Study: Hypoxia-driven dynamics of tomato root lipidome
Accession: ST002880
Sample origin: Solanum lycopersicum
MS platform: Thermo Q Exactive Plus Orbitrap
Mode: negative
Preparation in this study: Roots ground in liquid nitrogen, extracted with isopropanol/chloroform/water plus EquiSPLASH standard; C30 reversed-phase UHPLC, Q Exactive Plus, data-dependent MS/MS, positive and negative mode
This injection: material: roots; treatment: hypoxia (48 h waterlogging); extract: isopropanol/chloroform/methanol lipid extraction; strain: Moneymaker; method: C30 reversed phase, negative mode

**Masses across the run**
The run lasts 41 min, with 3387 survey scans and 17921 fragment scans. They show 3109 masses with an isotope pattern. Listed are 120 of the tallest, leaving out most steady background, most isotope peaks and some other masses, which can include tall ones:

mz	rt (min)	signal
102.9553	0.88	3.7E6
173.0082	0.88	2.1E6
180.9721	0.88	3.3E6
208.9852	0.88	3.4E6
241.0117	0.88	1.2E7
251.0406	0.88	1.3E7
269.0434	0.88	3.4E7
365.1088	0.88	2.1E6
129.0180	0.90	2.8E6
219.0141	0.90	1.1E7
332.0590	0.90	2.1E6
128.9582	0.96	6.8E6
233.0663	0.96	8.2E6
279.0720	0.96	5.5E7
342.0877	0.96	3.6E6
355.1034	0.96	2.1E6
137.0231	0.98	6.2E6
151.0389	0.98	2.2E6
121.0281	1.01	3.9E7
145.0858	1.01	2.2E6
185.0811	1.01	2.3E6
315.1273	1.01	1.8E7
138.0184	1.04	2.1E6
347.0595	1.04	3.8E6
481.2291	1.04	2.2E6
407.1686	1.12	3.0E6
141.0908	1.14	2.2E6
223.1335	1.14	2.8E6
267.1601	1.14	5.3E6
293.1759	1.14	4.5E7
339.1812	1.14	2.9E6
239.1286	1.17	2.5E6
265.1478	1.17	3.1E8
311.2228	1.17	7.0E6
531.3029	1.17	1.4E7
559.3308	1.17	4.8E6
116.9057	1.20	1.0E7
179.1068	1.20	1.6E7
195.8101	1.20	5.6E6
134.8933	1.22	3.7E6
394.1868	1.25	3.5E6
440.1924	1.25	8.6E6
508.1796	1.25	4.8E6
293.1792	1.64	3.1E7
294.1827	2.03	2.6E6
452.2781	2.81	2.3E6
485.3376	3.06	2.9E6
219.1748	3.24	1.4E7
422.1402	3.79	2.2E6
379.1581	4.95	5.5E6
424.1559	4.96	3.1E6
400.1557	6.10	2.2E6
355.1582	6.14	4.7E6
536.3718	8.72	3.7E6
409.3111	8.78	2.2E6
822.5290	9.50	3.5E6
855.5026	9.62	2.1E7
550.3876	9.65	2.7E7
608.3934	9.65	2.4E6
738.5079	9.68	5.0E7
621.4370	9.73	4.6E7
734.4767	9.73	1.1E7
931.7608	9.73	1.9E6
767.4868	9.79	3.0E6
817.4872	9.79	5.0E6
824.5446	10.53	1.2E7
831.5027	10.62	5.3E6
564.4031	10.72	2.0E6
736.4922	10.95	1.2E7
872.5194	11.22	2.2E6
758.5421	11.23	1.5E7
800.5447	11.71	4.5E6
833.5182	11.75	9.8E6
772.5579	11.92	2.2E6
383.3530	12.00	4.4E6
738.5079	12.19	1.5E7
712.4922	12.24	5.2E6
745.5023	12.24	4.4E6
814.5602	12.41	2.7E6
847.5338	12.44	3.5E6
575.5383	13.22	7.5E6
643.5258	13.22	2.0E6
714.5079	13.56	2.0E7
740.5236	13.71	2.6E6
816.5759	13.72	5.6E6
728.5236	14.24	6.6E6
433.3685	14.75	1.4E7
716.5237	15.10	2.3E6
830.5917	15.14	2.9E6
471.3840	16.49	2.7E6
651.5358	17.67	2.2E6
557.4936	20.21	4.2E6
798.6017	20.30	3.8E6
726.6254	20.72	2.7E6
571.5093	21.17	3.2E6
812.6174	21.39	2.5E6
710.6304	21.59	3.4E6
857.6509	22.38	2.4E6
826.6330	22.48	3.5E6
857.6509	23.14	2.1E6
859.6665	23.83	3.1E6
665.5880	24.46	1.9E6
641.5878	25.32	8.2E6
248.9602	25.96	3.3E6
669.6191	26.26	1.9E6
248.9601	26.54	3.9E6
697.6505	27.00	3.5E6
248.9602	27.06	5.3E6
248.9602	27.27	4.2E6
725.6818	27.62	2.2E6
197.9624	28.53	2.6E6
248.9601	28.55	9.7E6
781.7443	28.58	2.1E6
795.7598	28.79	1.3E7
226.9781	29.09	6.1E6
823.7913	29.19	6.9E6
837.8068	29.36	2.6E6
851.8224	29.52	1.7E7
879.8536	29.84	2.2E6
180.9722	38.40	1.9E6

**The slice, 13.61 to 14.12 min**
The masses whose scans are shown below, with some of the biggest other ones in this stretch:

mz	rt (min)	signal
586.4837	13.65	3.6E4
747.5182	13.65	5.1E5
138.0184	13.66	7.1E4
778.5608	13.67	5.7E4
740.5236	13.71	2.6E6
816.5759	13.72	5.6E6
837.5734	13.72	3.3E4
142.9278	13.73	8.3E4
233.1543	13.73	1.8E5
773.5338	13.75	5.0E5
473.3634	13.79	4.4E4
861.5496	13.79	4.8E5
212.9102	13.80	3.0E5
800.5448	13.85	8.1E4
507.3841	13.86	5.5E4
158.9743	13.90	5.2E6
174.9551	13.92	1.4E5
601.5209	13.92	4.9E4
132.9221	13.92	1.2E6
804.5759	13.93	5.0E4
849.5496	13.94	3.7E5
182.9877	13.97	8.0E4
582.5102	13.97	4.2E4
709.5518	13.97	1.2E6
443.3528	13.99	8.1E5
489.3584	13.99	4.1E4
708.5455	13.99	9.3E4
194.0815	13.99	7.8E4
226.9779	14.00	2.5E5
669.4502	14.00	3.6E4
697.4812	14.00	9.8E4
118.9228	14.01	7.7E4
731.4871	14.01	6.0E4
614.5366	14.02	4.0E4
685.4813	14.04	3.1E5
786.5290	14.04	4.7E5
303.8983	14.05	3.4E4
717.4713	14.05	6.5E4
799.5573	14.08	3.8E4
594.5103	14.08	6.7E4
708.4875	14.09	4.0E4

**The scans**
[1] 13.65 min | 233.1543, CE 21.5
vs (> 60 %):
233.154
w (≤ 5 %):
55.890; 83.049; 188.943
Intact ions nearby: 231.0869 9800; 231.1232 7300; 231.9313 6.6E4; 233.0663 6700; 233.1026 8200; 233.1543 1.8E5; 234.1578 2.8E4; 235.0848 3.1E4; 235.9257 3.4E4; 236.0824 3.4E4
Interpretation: Tentative composition C15H21O2-. A better scan would help confirm this.

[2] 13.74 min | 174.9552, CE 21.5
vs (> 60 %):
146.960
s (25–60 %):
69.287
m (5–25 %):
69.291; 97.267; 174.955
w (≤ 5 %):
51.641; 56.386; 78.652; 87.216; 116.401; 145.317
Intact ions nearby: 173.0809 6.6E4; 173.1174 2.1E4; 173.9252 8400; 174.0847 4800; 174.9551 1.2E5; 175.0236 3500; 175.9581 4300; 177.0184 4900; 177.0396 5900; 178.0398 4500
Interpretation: Reads as inorganic or metal-containing ion. A better scan would help confirm this. Confidence 0.78.

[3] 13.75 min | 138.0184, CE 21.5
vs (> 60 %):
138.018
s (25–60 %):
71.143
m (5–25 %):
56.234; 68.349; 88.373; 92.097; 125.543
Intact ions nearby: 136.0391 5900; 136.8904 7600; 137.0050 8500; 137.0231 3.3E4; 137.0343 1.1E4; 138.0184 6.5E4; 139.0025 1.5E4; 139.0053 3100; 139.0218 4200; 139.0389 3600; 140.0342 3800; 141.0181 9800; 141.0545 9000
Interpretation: Reads as inorganic or metal-containing ion. A better scan would help confirm this. Confidence 0.78.

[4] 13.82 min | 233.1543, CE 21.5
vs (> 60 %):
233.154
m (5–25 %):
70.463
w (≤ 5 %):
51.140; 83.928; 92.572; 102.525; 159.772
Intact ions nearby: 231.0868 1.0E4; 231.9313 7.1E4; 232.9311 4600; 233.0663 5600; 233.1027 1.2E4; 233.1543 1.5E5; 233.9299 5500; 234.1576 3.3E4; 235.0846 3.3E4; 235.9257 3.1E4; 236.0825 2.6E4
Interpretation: Tentative composition C15H21O2-. A better scan would help confirm this.

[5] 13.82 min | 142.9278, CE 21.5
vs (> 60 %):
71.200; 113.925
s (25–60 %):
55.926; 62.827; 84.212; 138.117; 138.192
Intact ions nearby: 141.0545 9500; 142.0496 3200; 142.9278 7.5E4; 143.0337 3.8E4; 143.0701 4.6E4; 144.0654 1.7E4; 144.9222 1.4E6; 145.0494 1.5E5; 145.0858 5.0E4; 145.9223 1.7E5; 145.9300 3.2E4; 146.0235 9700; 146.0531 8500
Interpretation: Reads as inorganic or metal-containing ion. A better scan would help confirm this. Confidence 0.78. The spectrum may be mixed.

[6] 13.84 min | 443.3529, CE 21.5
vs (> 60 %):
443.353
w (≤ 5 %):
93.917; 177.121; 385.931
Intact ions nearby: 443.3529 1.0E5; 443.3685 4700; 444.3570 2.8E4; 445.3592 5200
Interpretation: Tentative composition C29H47O3-. A better scan would help confirm this.

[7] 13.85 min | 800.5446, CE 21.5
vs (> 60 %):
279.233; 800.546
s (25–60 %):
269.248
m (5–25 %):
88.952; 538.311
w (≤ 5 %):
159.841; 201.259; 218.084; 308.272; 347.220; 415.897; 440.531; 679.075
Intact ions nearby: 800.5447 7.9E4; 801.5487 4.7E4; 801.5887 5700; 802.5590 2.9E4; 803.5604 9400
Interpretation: Likely the lipid PE 36:3 (C41H76NO8P, [M+CH3COO]-). This ion alone may not settle the call. Confidence 0.81.
Peak assignments:
269.248 C17H33O2-
279.233 C18H31O2-
800.546 C43H79NO10P- (precursor)

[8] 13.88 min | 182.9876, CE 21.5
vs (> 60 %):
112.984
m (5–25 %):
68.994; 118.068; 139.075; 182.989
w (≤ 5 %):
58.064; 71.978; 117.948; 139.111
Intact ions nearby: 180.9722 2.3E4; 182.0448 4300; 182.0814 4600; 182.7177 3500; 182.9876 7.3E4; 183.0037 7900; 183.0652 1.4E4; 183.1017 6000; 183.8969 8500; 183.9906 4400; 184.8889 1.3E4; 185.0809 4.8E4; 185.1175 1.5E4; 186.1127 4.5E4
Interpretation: Reads as inorganic or metal-containing ion. A better scan would help confirm this. Confidence 0.78.

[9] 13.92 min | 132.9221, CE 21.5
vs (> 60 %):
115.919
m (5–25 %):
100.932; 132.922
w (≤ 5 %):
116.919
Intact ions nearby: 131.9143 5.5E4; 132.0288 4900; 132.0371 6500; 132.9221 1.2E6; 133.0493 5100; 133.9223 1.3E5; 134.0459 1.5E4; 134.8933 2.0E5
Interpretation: Reads as inorganic or metal-containing ion. A better scan would help confirm this. Confidence 0.78.

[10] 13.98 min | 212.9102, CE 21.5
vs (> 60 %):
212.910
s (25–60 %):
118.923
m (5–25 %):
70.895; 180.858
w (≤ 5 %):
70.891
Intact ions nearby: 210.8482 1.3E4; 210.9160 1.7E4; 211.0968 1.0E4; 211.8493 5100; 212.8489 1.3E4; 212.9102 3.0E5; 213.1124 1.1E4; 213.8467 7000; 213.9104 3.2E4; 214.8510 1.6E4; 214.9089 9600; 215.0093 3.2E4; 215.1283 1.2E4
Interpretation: Reads as inorganic or metal-containing ion. A better scan would help confirm this. Confidence 0.78.

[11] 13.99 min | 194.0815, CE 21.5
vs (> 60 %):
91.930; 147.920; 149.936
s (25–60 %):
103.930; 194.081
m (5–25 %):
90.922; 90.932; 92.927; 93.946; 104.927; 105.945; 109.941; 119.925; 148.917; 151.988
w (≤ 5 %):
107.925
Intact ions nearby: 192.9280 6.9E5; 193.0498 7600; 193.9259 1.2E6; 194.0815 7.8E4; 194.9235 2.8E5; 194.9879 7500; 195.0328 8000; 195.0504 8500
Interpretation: Reads as inorganic or metal-containing ion. Confidence 0.80. The spectrum may be mixed.

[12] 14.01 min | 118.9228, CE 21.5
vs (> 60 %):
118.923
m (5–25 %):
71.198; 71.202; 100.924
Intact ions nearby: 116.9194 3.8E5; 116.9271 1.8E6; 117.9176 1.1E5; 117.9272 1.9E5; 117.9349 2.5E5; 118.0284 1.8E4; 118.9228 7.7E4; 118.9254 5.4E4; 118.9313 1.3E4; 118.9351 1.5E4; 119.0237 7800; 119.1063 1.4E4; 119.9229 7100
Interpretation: Reads as inorganic or metal-containing ion. A better scan would help confirm this. Confidence 0.78. The spectrum may be mixed.

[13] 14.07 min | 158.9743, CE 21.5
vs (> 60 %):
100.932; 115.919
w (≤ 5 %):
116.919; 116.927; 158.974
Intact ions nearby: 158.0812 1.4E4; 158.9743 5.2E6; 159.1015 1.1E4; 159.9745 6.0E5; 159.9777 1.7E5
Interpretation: Reads as inorganic or metal-containing ion. Confidence 0.80.

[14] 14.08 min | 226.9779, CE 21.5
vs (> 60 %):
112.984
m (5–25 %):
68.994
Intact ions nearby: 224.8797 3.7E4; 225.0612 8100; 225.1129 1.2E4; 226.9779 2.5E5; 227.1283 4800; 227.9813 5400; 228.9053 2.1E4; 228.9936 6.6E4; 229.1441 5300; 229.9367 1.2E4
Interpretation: Reads as inorganic or metal-containing ion. A better scan would help confirm this. Confidence 0.78.

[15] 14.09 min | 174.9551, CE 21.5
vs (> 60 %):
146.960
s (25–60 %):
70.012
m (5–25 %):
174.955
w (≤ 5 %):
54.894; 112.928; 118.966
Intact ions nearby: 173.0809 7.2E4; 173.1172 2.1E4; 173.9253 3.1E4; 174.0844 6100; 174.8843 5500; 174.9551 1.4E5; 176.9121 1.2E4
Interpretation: Reads as inorganic or metal-containing ion. A better scan would help confirm this. Confidence 0.78.

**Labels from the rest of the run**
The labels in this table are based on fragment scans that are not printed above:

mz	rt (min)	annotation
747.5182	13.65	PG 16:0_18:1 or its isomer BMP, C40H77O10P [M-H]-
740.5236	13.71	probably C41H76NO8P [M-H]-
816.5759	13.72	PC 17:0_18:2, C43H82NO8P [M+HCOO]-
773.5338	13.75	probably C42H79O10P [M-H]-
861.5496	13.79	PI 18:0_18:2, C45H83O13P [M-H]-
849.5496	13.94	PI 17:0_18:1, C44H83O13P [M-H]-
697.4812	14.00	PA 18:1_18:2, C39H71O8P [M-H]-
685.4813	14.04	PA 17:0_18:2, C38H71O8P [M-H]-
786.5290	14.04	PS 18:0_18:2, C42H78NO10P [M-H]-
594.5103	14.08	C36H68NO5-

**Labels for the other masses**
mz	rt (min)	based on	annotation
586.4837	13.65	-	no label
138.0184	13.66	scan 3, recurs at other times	probably an inorganic or metal-containing ion (perhaps background, or a peak's tail)
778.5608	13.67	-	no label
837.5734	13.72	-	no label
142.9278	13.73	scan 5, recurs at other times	probably an inorganic or metal-containing ion (perhaps background, or a peak's tail)
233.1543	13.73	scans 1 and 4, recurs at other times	tentatively C15H21O2- (perhaps background, or a peak's tail)
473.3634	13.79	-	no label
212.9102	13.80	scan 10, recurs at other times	probably an inorganic or metal-containing ion (perhaps background, or a peak's tail)
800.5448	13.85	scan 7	likely PE 36:3, C41H76NO8P [M+CH3COO]-
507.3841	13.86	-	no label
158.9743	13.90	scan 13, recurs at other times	probably an inorganic or metal-containing ion (perhaps background, or a peak's tail)
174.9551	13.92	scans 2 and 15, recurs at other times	probably an inorganic or metal-containing ion (perhaps background, or a peak's tail)
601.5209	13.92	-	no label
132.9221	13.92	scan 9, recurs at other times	probably an inorganic or metal-containing ion (perhaps background, or a peak's tail)
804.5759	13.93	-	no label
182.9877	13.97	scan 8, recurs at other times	probably an inorganic or metal-containing ion (perhaps background, or a peak's tail)
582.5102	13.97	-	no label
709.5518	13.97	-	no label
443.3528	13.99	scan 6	tentatively C29H47O3-
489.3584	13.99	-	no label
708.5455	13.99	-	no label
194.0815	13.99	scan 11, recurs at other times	probably an inorganic or metal-containing ion (perhaps background, or a peak's tail)
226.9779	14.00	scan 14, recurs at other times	probably an inorganic or metal-containing ion (perhaps background, or a peak's tail)
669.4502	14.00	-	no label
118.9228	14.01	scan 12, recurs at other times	probably an inorganic or metal-containing ion (perhaps background, or a peak's tail)
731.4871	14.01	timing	probably [M+HCOO]- of the molecule that gives 685.4813 (PA 17:0_18:2)
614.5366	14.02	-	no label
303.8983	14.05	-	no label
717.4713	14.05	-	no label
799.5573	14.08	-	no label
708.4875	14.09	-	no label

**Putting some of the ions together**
- At 14.04 min, 2 masses probably come from one molecule, PA 17:0_18:2 (C38H71O8P): 685.4813 [M-H]- and 731.4871 [M+HCOO]-.